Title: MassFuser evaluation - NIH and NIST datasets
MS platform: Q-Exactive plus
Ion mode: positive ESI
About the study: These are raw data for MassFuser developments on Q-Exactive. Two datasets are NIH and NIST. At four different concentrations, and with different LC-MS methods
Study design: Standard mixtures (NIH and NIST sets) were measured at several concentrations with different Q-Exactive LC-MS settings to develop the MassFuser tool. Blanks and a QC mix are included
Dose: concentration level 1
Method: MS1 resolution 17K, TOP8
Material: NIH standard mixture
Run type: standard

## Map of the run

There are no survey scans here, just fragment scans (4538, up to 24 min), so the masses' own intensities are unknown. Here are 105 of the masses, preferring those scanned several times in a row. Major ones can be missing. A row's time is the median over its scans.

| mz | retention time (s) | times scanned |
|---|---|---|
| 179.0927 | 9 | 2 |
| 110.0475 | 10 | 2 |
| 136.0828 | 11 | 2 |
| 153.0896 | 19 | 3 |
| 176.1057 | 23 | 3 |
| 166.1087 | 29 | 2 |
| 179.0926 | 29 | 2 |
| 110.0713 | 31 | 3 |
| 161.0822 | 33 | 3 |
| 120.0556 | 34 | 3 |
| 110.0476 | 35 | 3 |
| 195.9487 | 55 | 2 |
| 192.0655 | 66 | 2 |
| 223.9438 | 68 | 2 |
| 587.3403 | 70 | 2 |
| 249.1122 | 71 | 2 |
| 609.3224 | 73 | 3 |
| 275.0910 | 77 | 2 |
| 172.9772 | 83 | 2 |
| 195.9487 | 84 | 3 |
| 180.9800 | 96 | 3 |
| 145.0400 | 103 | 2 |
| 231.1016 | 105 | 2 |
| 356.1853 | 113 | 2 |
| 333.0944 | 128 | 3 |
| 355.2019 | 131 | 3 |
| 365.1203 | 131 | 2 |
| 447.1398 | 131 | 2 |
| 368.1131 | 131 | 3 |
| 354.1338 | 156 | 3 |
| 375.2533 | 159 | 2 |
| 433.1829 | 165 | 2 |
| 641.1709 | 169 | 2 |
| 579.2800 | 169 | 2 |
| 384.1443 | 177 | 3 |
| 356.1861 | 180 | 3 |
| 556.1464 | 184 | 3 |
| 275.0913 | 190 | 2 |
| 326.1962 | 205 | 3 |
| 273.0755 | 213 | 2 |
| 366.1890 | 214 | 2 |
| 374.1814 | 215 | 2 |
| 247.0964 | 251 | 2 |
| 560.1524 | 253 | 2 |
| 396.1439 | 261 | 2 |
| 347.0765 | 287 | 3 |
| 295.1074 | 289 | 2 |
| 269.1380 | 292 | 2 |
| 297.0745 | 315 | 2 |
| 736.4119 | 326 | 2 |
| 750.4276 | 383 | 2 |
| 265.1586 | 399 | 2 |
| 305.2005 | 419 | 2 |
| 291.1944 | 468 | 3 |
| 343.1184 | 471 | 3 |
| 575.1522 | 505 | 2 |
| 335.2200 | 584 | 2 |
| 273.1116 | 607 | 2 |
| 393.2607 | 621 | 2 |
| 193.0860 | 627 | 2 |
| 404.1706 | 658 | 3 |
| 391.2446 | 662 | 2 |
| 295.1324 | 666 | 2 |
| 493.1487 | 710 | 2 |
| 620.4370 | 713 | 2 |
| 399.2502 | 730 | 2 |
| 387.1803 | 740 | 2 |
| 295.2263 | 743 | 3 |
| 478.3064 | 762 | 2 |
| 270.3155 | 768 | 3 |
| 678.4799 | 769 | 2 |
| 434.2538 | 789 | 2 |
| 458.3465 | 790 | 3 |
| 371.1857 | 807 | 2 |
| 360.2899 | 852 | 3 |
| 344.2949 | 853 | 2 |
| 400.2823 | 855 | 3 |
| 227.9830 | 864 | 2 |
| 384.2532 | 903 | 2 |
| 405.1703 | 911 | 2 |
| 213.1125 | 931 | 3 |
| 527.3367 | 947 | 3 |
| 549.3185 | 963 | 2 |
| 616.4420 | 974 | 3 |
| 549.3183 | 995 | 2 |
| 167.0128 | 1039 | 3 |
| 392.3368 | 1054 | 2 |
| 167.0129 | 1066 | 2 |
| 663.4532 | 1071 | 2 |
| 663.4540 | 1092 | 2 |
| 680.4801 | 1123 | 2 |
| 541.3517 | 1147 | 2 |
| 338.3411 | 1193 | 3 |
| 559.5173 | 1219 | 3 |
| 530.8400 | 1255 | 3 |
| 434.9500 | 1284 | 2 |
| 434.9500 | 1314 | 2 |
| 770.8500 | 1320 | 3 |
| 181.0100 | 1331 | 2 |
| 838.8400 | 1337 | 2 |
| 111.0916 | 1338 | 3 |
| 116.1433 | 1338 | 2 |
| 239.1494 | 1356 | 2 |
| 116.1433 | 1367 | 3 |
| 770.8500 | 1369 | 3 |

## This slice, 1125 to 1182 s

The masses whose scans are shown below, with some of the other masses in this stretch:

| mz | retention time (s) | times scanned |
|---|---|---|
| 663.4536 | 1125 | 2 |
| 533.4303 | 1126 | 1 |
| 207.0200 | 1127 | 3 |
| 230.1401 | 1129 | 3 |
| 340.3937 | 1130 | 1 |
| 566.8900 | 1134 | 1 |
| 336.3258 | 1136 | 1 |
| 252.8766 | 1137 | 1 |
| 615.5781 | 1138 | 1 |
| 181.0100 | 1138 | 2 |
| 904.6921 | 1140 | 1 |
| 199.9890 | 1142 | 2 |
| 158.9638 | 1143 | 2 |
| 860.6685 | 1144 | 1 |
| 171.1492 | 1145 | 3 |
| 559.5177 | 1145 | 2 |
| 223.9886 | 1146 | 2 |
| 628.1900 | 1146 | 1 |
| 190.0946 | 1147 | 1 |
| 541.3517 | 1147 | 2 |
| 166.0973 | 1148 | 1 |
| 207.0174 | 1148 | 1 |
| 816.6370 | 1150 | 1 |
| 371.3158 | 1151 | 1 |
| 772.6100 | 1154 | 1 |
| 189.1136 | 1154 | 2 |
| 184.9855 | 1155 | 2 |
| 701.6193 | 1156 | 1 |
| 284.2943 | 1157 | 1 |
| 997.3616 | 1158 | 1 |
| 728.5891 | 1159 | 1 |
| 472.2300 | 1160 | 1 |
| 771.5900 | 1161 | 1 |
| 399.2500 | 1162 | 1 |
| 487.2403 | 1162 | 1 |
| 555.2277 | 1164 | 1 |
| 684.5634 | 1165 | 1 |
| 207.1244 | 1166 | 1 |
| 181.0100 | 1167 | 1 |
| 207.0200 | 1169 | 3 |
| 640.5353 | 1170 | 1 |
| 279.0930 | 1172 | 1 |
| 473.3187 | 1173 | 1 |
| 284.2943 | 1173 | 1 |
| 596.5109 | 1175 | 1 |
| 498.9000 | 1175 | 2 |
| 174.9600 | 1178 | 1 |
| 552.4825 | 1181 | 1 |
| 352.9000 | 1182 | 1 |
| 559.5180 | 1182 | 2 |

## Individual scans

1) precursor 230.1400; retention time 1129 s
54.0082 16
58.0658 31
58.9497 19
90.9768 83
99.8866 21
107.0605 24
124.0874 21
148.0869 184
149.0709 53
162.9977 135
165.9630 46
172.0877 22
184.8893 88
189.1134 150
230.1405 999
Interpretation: Best ion formula, uncertain: C12H16N5+.

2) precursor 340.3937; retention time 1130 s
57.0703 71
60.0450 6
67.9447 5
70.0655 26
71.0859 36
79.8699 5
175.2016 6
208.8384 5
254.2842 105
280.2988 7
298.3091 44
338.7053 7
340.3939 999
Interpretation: Best ion formula, uncertain: C23H50N+. Estimated probability 0.89. Likely class: Organonitrogen compounds.
Peak formulas, by exact mass: m/z 340.3939 precursor; m/z 254.2842 C17H36N+ (loss of C6H14); m/z 71.0859 C5H11+; m/z 57.0703 C4H9+

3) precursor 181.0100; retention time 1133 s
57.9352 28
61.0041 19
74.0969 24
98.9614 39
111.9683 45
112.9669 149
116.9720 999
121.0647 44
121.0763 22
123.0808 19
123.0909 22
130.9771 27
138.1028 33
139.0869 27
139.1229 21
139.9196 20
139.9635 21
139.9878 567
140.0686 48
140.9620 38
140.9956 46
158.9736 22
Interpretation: Likely inorganic or metal-containing ion. This scan alone may not settle the call. Estimated probability 0.78.

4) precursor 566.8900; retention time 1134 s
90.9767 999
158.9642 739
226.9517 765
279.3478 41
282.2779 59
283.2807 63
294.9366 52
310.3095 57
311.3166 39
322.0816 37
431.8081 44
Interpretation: Likely salt cluster ion. Estimated probability 0.80.

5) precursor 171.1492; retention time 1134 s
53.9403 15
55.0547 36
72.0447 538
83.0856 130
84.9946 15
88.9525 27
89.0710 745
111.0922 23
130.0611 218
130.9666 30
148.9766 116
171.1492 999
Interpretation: Likely formula C9H18N2O ([M+H]+, ion C9H19N2O+). Estimated probability 0.89.
Candidates for C9H18N2O [M+H]+, with the chance of each: 0.16 3-Cyclohexyl-1,1-dimethylurea, CN(C)C(=O)NC1CCCCC1; 0.84 something else
Peak formulas, by exact mass: m/z 171.1492 precursor; m/z 89.0710 C3H9N2O+ (loss of C6H10); m/z 83.0856 C6H11+ (loss of C3H8N2O); m/z 72.0447 C3H6NO+ (loss of C6H13N); m/z 55.0547 C4H7+

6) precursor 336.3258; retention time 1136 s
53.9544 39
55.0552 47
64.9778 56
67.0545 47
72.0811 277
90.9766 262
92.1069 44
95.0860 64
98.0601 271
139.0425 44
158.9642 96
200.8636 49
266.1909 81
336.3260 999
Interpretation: Best ion formula, uncertain: C22H42NO+. Estimated probability 0.77. Likely class: Pyrrolidines.
Peak formulas, by exact mass: m/z 336.3260 precursor; m/z 98.0601 C5H8NO+; m/z 95.0860 C7H11+; m/z 72.0811 C4H10N+; m/z 67.0545 C5H7+; m/z 55.0552 C4H7+

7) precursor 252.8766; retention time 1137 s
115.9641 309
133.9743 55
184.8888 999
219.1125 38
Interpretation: Likely inorganic or metal-containing ion. Estimated probability 0.80.

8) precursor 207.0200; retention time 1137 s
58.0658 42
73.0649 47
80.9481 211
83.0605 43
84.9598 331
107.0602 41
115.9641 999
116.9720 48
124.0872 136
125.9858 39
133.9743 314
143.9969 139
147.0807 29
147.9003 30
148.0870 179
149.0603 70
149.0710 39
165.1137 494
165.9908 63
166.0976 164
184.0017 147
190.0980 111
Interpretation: No confident formula. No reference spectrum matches.

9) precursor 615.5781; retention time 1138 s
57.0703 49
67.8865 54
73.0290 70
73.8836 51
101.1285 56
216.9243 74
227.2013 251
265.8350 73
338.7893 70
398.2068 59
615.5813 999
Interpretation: Best ion formula, uncertain: C38H76N2NaO2+. Another ion of the same compound would help confirm this.

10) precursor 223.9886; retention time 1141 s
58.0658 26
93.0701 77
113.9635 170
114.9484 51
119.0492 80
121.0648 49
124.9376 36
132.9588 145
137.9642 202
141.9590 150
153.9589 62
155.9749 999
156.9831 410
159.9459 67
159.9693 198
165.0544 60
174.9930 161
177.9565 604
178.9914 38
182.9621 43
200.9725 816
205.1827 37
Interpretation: Likely inorganic or metal-containing ion. Estimated probability 0.80.

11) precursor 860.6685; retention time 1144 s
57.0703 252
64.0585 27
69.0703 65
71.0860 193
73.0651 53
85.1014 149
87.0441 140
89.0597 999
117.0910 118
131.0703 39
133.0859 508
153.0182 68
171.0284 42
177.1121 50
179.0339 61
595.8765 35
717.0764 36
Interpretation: Tentatively CCCCCCCCCCCCCCCCCCOCCOCCOCCOCCOCCOCCOCCOCCOCCOCCOCCOCCOCCO or a related isomer (C44H90O14, [M+NH4]+). Estimated probability 0.57. Likely class: Organooxygen compounds.
Peak formulas, by exact mass: m/z 179.0339 C9H7O4+; m/z 177.1121 C8H17O4+; m/z 171.0284 C7H7O5+; m/z 153.0182 C7H5O4+; m/z 133.0859 C6H13O3+; m/z 117.0910 C6H13O2+; m/z 89.0597 C4H9O2+; m/z 87.0441 C4H7O2+; m/z 85.1014 C6H13+; m/z 73.0651 C4H9O+; m/z 71.0860 C5H11+; m/z 69.0703 C5H9+; m/z 57.0703 C4H9+

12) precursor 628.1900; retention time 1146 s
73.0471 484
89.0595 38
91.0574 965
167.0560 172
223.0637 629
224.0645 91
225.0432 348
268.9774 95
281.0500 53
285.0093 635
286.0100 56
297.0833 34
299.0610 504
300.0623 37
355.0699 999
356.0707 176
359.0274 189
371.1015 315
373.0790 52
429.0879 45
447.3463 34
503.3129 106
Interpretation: Likely siloxane background ion. Estimated probability 0.95.

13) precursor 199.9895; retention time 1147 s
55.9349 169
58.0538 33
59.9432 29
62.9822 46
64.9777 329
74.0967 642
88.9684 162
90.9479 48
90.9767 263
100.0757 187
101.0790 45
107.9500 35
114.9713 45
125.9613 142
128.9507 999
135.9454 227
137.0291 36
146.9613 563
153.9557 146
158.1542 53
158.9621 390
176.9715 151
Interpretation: Likely inorganic or metal-containing ion. Estimated probability 0.80.

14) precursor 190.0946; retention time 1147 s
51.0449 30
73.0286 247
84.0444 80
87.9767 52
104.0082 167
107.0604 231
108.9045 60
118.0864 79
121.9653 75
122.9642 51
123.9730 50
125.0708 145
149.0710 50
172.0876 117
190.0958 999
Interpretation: Small ions: 125.0708 C6H9N2O+, 118.0864 C5H12NO2+, 107.0604 C6H7N2+, 84.0444 C4H6NO+. Possible markers: 84.0444 (glutamate or glutamine fragment). No confident formula. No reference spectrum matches.

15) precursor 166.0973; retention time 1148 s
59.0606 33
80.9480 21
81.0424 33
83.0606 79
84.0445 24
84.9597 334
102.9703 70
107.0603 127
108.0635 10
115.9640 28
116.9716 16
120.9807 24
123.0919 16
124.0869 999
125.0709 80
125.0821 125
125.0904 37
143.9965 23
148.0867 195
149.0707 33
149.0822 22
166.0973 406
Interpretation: Likely formula C8H11N3O ([M+H]+, ion C8H12N3O+). Estimated probability 0.86.
Candidates for C8H11N3O [M+H]+, with the chance of each: 0.08 N-(2,4-diaminophenyl)acetamide, CC(=O)Nc1ccc(N)cc1N; 0.05 CC(=O)Nc1cnc(C)nc1C (in silico); 0.03 N-(2,5-dimethylpyrimidin-4-yl)acetamide, CC(=O)Nc1nc(C)ncc1C (in silico); 0.84 something else
Peak formulas, by exact mass: m/z 166.0973 precursor; m/z 148.0867 C8H10N3+ (loss of H2O); m/z 125.0709 C6H9N2O+ (loss of C2H3N); m/z 124.0869 C6H10N3+ (loss of C2H2O); m/z 107.0603 C6H7N2+ (loss of C2H5NO); m/z 83.0606 C4H7N2+ (loss of C4H5NO)

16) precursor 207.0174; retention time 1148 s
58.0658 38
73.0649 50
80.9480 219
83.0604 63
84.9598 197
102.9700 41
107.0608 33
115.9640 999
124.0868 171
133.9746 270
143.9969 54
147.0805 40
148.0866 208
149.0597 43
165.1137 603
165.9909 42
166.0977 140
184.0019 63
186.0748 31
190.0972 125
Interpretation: Small ions: 83.0604 C4H7N2+. No confident formula. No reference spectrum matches.

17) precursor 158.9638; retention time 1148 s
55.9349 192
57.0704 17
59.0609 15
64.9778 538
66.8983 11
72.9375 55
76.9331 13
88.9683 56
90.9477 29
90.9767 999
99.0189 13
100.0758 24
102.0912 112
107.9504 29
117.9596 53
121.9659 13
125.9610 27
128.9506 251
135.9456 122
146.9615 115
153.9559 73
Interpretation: Likely salt cluster ion. Estimated probability 0.80.

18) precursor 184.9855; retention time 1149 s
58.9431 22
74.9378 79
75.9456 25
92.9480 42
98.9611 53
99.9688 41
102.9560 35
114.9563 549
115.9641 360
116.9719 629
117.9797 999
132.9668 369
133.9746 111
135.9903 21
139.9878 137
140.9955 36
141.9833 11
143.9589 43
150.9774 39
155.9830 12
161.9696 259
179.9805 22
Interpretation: Likely inorganic or metal-containing ion. Estimated probability 0.80.

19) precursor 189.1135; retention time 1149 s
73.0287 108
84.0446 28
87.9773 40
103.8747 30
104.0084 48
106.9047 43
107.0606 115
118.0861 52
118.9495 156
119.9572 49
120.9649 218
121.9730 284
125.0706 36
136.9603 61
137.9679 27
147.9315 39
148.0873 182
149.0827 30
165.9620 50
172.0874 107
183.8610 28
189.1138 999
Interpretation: Best ion formula, uncertain: C10H13N4+. This scan alone may not settle the call.

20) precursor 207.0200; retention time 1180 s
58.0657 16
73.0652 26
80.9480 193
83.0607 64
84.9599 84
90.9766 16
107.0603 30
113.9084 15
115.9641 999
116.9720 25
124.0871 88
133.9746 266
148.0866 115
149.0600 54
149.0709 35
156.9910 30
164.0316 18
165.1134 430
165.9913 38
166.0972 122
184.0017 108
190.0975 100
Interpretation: No confident formula. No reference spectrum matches.

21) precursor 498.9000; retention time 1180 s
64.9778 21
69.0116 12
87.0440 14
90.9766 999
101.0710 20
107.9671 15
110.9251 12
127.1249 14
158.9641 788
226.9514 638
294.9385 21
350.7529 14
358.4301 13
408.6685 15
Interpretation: Likely salt cluster ion. Estimated probability 0.96.

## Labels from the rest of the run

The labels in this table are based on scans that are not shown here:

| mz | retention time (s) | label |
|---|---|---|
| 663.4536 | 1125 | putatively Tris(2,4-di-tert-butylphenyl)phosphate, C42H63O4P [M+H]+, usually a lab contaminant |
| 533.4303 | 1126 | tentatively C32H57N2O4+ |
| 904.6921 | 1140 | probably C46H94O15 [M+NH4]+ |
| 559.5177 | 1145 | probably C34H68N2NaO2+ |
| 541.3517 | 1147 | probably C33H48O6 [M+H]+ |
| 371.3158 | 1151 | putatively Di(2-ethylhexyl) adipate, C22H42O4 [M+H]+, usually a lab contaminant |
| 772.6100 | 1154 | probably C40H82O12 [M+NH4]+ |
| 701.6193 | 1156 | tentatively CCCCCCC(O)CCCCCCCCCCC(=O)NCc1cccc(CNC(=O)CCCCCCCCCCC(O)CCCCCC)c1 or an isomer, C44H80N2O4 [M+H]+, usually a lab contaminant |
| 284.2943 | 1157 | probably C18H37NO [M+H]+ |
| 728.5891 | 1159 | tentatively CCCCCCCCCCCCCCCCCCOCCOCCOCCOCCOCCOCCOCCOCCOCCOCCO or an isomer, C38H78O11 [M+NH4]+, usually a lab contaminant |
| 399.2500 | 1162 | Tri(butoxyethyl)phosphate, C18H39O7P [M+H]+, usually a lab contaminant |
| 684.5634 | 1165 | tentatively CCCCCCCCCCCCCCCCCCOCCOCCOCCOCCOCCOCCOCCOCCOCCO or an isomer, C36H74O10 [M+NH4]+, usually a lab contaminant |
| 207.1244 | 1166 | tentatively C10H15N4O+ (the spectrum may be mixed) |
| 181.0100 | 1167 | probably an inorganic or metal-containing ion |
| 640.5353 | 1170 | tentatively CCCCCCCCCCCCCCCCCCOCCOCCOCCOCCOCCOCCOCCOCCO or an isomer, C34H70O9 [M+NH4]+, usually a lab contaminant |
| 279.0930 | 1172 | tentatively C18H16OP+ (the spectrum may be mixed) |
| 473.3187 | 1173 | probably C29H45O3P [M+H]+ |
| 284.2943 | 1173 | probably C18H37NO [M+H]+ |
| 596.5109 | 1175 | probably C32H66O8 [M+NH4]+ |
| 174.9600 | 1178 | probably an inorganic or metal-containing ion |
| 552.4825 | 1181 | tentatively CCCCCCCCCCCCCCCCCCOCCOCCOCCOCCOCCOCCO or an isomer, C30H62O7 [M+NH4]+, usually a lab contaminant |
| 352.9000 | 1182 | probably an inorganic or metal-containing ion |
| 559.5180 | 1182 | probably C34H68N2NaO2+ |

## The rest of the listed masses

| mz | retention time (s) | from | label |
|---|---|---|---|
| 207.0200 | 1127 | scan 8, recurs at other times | unlabelled (perhaps background, or a peak's tail) |
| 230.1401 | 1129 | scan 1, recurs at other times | tentatively C12H16N5+ (perhaps background, or a peak's tail) |
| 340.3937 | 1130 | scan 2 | tentatively C23H50N+ |
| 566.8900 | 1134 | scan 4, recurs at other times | probably a salt cluster ion (perhaps background, or a peak's tail) |
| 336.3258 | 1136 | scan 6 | tentatively C22H42NO+ |
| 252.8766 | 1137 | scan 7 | probably an inorganic or metal-containing ion |
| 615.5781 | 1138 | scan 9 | tentatively C38H76N2NaO2+ |
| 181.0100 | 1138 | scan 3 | probably an inorganic or metal-containing ion |
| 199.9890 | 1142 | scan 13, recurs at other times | probably an inorganic or metal-containing ion (perhaps background, or a peak's tail) |
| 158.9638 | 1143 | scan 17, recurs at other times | probably a salt cluster ion (perhaps background, or a peak's tail) |
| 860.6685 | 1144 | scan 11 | tentatively CCCCCCCCCCCCCCCCCCOCCOCCOCCOCCOCCOCCOCCOCCOCCOCCOCCOCCOCCO or an isomer, C44H90O14 [M+NH4]+, usually a lab contaminant |
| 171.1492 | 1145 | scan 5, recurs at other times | probably C9H18N2O [M+H]+ (perhaps background, or a peak's tail) |
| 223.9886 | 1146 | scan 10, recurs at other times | probably an inorganic or metal-containing ion (perhaps background, or a peak's tail) |
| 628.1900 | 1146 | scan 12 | probably a siloxane background ion |
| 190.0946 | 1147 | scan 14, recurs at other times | unlabelled (perhaps background, or a peak's tail) |
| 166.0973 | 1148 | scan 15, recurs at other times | probably C8H11N3O [M+H]+ (perhaps background, or a peak's tail) |
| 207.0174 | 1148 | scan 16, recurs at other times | unlabelled (perhaps background, or a peak's tail) |
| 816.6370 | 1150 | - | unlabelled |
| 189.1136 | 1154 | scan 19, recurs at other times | tentatively C10H13N4+ (perhaps background, or a peak's tail) |
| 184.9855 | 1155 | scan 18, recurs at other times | probably an inorganic or metal-containing ion (perhaps background, or a peak's tail) |
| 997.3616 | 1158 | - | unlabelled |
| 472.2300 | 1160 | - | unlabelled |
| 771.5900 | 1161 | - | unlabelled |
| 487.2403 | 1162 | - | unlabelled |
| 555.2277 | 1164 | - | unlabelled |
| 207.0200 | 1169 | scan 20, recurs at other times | unlabelled (perhaps background, or a peak's tail) |
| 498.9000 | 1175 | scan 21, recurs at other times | probably a salt cluster ion (perhaps background, or a peak's tail) |